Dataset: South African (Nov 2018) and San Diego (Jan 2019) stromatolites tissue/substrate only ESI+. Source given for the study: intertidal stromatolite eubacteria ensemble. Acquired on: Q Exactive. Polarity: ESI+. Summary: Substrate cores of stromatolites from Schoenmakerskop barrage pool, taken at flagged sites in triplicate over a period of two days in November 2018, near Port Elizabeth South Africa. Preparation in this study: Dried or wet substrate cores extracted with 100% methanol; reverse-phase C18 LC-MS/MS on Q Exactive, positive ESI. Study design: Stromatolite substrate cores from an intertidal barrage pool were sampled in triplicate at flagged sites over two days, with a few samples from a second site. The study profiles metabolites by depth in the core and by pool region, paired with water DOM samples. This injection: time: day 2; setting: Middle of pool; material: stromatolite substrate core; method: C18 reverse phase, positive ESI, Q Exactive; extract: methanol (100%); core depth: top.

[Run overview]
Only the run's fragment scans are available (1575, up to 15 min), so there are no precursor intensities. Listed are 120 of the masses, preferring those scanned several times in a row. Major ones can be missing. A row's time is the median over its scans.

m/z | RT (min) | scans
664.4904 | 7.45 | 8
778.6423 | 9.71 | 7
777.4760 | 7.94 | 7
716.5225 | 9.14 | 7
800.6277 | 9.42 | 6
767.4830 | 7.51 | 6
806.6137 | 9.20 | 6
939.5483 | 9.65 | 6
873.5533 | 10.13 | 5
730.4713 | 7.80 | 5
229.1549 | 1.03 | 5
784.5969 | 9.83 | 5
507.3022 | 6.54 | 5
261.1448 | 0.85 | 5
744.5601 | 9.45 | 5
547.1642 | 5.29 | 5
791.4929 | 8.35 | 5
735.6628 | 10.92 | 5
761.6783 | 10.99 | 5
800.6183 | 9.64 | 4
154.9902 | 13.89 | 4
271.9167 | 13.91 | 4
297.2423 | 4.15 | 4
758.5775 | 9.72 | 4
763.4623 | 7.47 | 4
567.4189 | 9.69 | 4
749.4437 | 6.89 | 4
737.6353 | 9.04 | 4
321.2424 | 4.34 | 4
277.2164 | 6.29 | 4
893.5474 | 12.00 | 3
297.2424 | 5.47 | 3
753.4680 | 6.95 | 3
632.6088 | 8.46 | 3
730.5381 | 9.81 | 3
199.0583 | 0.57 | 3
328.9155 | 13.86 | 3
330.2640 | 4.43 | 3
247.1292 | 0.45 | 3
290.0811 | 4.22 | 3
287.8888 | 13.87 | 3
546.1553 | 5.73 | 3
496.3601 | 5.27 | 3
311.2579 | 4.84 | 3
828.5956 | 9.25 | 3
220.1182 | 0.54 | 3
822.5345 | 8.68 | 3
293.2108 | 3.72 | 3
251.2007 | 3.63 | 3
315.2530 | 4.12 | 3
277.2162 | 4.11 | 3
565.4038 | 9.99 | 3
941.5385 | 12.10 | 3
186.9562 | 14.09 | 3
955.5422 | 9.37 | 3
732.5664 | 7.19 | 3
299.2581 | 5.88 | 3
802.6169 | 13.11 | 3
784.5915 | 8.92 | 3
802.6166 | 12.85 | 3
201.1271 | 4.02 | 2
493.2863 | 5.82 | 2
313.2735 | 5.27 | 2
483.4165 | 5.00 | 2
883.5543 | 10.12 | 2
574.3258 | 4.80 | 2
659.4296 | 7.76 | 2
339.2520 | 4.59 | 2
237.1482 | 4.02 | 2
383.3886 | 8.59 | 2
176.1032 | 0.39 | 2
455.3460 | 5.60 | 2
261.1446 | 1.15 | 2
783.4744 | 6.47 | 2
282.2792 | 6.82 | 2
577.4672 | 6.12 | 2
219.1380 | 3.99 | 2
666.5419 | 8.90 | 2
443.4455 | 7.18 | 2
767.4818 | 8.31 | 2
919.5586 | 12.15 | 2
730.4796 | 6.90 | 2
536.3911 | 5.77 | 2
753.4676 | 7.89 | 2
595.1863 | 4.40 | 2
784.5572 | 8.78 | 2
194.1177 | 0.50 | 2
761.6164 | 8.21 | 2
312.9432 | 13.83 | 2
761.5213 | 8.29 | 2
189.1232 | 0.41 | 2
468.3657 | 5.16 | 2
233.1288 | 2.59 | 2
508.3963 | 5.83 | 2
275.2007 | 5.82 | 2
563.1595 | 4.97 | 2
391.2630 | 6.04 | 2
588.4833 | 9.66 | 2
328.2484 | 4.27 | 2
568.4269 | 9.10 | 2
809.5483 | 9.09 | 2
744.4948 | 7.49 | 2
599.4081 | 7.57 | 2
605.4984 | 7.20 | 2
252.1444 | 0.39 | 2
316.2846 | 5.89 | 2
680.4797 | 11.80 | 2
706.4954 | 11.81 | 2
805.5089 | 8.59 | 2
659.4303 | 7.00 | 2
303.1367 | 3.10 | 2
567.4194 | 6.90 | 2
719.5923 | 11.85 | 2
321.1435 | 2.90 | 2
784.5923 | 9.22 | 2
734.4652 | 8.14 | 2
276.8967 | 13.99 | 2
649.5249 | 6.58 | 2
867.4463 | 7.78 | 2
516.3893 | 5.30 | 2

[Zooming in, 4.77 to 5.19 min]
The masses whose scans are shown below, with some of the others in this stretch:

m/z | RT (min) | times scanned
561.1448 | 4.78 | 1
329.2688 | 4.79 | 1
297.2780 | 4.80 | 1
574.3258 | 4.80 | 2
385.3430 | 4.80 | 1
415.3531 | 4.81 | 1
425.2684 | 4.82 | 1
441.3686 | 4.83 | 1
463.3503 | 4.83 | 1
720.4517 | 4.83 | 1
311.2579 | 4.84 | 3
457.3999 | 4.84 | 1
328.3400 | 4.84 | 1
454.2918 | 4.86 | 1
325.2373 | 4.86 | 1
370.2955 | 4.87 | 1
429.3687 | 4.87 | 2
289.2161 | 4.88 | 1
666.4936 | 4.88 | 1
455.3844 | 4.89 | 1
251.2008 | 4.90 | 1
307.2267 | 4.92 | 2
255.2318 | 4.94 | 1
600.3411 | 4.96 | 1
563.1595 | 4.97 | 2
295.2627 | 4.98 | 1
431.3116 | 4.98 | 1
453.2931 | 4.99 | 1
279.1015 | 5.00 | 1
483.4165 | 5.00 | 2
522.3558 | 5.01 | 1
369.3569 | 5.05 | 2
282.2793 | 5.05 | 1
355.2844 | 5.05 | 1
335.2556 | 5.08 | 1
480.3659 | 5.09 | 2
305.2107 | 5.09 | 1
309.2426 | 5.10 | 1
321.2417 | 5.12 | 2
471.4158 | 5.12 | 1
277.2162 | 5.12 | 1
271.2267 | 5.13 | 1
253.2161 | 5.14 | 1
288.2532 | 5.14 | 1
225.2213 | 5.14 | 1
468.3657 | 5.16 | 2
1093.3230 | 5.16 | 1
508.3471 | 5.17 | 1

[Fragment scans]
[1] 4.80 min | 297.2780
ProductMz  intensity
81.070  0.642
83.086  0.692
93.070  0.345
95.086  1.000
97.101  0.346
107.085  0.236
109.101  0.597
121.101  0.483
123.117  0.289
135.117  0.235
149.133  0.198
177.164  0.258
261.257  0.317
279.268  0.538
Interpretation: Assigned ions: 95.086 C7H11+, 83.086 C6H11+, 81.070 C6H9+. C19H37O2+; most likely C19H36O2 as [M+H]+. No structure assigned. Confidence 0.83.

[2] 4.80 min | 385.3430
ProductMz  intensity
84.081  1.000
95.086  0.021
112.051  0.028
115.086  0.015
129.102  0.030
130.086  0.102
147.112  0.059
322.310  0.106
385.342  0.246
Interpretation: C22H45N2O3+; most likely C22H44N2O3 as [M+H]+. No structure assigned. Confidence 0.99. Likely class: Carboxylic acids and derivatives.
Possible structures for C22H44N2O3 [M+H]+ (probability): 2-amino-6-(hexadecanoylamino)hexanoic acid, CCCCCCCCCCCCCCCC(=O)NCCCCC(N)C(=O)O (0.18); Lys-C16:0, CCCCCCCCCCCCCCCC(=O)NC(CCCCN)C(=O)O (0.12); something else (0.70)

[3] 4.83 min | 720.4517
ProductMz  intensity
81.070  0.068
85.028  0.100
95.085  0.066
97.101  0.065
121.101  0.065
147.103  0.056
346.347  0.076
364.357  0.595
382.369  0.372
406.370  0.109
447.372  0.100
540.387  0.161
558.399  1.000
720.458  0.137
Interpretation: Losses from the precursor: C6H10O5 to 558.399, C6H12O6 to 540.387. Fragments with one fitting formula: 121.101 C9H13+, 97.101 C7H13+, 95.085 C7H11+, 85.028 C4H5O2+, 81.070 C6H9+. Tentative formulas, best first: C36H66NO13+, score 0.44. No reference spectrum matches.

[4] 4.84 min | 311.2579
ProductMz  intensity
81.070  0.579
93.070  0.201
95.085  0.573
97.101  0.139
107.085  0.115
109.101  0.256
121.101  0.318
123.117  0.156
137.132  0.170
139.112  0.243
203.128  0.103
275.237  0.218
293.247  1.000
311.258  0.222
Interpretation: Level 3: related to FA 20:2, with +O -CH2 (+1.9793 Da). (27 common, 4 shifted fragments) Likely C19H34O3, observed as [M+H]+. The link is tentative.

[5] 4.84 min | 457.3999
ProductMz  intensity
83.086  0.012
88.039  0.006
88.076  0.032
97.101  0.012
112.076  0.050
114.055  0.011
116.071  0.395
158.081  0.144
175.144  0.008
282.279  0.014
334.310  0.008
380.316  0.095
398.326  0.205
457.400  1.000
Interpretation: The ion is C26H53N2O4+. Confidence 0.99.

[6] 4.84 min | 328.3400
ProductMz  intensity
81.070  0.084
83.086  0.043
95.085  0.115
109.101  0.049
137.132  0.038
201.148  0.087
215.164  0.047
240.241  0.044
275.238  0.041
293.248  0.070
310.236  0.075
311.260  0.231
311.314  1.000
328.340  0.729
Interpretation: Losses from the precursor: NH3 to 311.314. Fragments with one fitting formula: 95.085 C7H11+, 81.070 C6H9+. No formula scored well. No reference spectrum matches.

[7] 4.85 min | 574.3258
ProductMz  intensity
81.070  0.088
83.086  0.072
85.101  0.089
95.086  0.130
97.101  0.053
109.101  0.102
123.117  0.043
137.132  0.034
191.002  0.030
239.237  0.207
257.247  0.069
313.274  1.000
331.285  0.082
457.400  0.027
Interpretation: Fragment formulas: 313.274 C19H37O3+, 239.237 C16H31O+, 95.086 C7H11+. A weak lead: SQMG 16:0, C25H48O11S, [M+NH4]+. Confidence 0.59.

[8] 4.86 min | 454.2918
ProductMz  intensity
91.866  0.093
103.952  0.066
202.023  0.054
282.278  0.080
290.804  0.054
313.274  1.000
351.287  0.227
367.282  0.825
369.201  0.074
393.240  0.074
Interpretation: Peaks explained: 393.240 C19H38O6P+, 313.274 C19H37O3+. LPE 16:0, C21H44NO7P, [M+H]+; lysophosphatidylethanolamine by its class-specific fragments.

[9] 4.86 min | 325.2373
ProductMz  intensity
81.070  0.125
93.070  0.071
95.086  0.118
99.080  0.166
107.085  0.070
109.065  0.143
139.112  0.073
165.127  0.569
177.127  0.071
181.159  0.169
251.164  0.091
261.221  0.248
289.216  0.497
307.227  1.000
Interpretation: Assigned product ions: 307.227 C19H31O3+, 165.127 C11H17O+. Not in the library, but it fragments like FA 18:2;O offset by +27.9949 = +CO. 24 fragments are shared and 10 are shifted. So [M+H]+ of C19H32O4. The scaffold is a hypothesis.

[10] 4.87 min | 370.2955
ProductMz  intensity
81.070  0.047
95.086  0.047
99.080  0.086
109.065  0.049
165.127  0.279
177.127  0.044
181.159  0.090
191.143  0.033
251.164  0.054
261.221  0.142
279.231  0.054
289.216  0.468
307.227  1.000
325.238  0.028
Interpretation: The ion is C21H40NO4+. Confidence 0.99.

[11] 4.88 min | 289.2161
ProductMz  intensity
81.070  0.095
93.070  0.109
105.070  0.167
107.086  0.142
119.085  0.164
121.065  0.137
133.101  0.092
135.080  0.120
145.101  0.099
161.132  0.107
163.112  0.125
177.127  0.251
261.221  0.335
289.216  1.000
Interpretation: Comes out with scan 9, and the two masses fit one molecule, C19H32O4, as [M+H]+ there and [M+H-2H2O]+ here. The ion is then C19H29O2+.

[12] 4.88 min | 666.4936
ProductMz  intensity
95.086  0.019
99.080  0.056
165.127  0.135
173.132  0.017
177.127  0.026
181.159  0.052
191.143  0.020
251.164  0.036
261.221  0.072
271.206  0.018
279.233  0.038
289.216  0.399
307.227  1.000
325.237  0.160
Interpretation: Appears at about the same time as scan 9, and together they fit one molecule, C19H32O4, as [M+H]+ there and [2M+NH4]+ here. Going by this scan only: Tentative formulas, best first: C38H68NO8+, score 0.86. If right, neutral C38H67NO8, [M+H]+. If C38H68NO8+: assigned ions: 325.237 C19H33O4+, 307.227 C19H31O3+, 289.216 C19H29O2+, 261.221 C18H29O+, 165.127 C11H17O+, 99.080 C6H11O+. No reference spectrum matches.

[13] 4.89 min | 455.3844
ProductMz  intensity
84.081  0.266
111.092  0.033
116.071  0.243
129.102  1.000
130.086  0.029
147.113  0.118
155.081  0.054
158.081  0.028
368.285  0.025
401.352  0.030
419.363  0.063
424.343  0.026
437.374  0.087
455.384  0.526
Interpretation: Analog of Lys-C16:0 (CCCCCCCCCCCCCCCC(=O)NC(CCCCN)C(=O)O); mass difference +70.0419, +C4H6O. 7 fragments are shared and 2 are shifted. So [M+H]+ of C26H50N2O4. The scaffold is a hypothesis.

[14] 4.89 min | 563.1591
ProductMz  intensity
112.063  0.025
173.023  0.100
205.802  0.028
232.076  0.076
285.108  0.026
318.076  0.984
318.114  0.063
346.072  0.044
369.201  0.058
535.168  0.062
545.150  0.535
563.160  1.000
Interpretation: Losses from the precursor: H2O to 545.150. Peaks explained: 545.150 C36H21N2O4+, 318.076 C19H12NO4+, 232.076 C16H10NO+. Ion formula probably C36H23N2O5+. Confidence 0.57.

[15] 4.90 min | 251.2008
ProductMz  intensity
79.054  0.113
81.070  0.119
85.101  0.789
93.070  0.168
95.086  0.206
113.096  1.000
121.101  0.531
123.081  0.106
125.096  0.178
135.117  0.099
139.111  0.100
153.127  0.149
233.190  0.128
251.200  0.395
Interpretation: Fragments: 121.101 C9H13+, 113.096 C7H13O+, 95.086 C7H11+, 85.101 C6H13+. The ion is C16H27O2+. Confidence 1.00.

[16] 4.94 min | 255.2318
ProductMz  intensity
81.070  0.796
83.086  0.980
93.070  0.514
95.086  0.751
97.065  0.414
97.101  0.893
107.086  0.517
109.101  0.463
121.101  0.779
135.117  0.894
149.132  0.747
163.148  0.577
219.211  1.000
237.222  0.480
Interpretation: The ion is C16H31O2+. Confidence 1.00. Likely class: Fatty Acyls.

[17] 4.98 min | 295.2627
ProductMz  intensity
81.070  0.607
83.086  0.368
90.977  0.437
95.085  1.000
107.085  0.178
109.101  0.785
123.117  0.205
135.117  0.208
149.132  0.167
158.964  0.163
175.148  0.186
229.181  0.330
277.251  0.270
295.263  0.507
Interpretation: C19H35O2+; most likely C19H34O2 as [M+H]+. No structure assigned. Confidence 0.72.

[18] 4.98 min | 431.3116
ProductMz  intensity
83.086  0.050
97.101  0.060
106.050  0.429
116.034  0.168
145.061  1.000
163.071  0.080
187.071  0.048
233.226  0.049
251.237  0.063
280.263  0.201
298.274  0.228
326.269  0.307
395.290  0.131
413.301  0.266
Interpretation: Peaks explained: 145.061 C5H9N2O3+, 106.050 C3H8NO3+. C22H43N2O6+; most likely C22H42N2O6 as [M+H]+. No structure assigned. Confidence 0.99. Likely class: Carboxylic acids and derivatives.

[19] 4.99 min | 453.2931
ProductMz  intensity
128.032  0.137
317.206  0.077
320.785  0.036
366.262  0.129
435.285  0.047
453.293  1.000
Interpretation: Elutes with scan 18, and together they fit one molecule, C22H42N2O6, as [M+H]+ there and [M+Na]+ here. The ion is then C22H42N2NaO6+.
Possible structures for C22H42N2O6 [M+Na]+ (probability): N-3-hydroxy-13-methyl-hexadecanoyl glycyl-serine, CC(C)CCCCCCCCCCCC(O)CC(=O)NCC(=O)NC(CO)C(=O)O (0.21); something else (0.79)

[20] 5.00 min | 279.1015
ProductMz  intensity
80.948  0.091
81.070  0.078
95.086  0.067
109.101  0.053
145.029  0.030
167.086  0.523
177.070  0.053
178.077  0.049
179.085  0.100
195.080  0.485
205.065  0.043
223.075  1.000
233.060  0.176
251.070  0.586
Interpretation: The ion is C18H15O3+. Confidence 1.00.

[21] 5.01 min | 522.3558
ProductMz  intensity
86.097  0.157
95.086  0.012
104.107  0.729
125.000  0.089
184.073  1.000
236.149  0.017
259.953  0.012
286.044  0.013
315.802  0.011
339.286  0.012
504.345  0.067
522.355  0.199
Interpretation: [M+H]+ of LPC 18:1, C26H52NO7P (rule-based lipid annotation).

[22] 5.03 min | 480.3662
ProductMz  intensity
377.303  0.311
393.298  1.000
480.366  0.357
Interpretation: Ion formula probably C26H51NNaO5+. This scan alone may not settle the call. Confidence 0.70.

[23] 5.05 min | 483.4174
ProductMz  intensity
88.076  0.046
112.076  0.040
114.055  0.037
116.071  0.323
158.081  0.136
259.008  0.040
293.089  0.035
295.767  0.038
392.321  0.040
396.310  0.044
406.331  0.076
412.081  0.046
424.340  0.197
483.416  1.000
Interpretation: Ion formula probably C28H55N2O4+. Confidence 0.70.

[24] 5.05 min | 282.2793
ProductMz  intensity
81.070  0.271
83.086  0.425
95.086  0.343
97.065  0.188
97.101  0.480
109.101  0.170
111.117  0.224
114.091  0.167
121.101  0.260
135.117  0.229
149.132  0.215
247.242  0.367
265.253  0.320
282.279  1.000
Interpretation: Losses from the precursor: NH3 to 265.253, H2O + NH3 to 247.242. A weak lead: FA 18:1 amide, C18H35NO, [M+H]+. Confidence 0.52.

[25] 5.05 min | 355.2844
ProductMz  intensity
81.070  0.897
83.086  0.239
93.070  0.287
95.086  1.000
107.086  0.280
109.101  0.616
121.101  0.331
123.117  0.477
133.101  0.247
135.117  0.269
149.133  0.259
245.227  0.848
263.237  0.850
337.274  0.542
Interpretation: Losses from the precursor: H2O to 337.274. C21H39O4+; most likely C21H38O4 as [M+H]+. No structure assigned. Confidence 0.95.

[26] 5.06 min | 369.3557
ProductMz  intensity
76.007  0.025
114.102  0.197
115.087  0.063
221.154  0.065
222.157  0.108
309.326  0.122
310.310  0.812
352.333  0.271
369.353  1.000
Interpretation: Fragments with one fitting formula: 115.087 C5H11N2O+, 114.102 C5H12N3+. No formula scored well. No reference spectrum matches.

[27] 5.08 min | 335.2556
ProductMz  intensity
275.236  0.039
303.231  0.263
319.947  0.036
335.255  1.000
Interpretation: Ion formula probably C19H36NaO3+. This ion alone may not settle the call.

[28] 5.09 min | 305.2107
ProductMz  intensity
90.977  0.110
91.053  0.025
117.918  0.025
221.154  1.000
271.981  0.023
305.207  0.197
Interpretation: The ion is C19H29O3+. Confidence 0.99.

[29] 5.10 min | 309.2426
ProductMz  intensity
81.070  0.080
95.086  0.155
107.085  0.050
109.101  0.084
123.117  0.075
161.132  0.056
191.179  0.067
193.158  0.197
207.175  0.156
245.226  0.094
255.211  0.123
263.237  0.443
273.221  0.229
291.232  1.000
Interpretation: C19H33O3+; most likely C19H32O3 as [M+H]+. No structure assigned. Confidence 0.94.
Possible structures for C19H32O3 [M+H]+ (probability): 7-(5-hexyl-3,4-dimethylfuran-2-yl)heptanoic acid, CCCCCCc1oc(CCCCCCC(=O)O)c(C)c1C (0.11); CCCCCCCc1cc(C)c(CCCCCCC(=O)O)o1 (in silico) (0.03); something else (0.86)

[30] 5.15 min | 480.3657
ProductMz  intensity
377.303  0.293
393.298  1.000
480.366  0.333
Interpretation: Ion formula probably C26H51NNaO5+. This scan alone may not settle the call. Confidence 0.69.

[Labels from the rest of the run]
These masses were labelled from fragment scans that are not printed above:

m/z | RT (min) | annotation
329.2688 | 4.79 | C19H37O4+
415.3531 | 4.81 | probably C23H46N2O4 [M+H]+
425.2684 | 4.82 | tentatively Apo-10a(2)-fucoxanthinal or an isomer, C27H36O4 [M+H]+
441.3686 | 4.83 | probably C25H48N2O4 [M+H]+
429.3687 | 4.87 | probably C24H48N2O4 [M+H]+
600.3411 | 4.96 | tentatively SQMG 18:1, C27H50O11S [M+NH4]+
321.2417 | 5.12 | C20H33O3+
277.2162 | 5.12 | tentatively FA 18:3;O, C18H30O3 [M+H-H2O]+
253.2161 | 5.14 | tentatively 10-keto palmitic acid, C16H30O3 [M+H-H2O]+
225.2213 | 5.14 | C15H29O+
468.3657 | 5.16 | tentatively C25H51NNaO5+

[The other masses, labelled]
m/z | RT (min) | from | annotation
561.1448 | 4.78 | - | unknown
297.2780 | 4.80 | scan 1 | probably C19H36O2 [M+H]+
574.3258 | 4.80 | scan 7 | tentatively SQMG 16:0, C25H48O11S [M+NH4]+
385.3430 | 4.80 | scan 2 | probably C22H44N2O3 [M+H]+
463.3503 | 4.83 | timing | probably [M+Na]+ of the molecule that gives 441.3686 (C25H48N2O4)
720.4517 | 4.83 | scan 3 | unknown
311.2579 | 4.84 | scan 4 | probably C19H34O3 [M+H]+
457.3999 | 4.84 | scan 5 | C26H53N2O4+
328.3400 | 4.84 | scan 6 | unknown
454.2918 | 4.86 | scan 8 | LPE 16:0, C21H44NO7P [M+H]+
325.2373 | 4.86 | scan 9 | probably C19H32O4 [M+H]+
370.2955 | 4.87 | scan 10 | C21H40NO4+
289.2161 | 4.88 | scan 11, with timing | probably [M+H-2H2O]+ of the molecule that gives 325.2373 (C19H32O4)
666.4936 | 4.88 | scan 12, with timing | probably [2M+NH4]+ of the molecule that gives 325.2373 (C19H32O4)
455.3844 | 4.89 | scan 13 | probably C26H50N2O4 [M+H]+
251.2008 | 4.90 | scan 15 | C16H27O2+
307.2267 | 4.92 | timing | probably [M+H-H2O]+ of the molecule that gives 325.2373 (C19H32O4)
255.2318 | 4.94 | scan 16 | C16H31O2+
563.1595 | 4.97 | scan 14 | tentatively C36H23N2O5+
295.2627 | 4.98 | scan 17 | probably C19H34O2 [M+H]+
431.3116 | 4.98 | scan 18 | probably C22H42N2O6 [M+H]+
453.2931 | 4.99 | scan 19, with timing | probably [M+Na]+ of the molecule that gives 431.3116 (C22H42N2O6)
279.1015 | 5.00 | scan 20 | C18H15O3+
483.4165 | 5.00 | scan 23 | tentatively C28H55N2O4+
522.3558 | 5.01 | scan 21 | LPC 18:1, C26H52NO7P [M+H]+
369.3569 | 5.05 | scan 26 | unknown
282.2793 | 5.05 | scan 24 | tentatively FA 18:1 amide, C18H35NO [M+H]+, usually a lab contaminant
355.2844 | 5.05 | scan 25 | probably C21H38O4 [M+H]+
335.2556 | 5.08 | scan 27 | tentatively C19H36NaO3+
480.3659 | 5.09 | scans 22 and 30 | tentatively C26H51NNaO5+
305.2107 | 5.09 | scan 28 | C19H29O3+
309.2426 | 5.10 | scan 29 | probably C19H32O3 [M+H]+
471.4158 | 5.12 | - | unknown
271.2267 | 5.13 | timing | probably [M+H]+ of the molecule that gives 253.2161 (tentatively 10-keto palmitic acid)
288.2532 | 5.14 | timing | probably [M+NH4]+ of the molecule that gives 253.2161 (tentatively 10-keto palmitic acid)
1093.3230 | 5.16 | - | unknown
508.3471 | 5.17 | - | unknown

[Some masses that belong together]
- At 4.83 min, 2 masses probably come from one molecule, C25H48N2O4: 441.3686 [M+H]+ and 463.3503 [M+Na]+.
- At 4.86 min, 4 masses probably come from one molecule, C19H32O4: 325.2373 [M+H]+, 307.2267 [M+H-H2O]+, 289.2161 [M+H-2H2O]+ and 666.4936 [2M+NH4]+.
- At 4.98 min, 2 masses probably come from one molecule, C22H42N2O6: 431.3116 [M+H]+ and 453.2931 [M+Na]+.
- At 5.14 min, 3 masses probably come from one molecule, tentatively 10-keto palmitic acid (C16H30O3): 253.2161 [M+H-H2O]+, 271.2267 [M+H]+ and 288.2532 [M+NH4]+.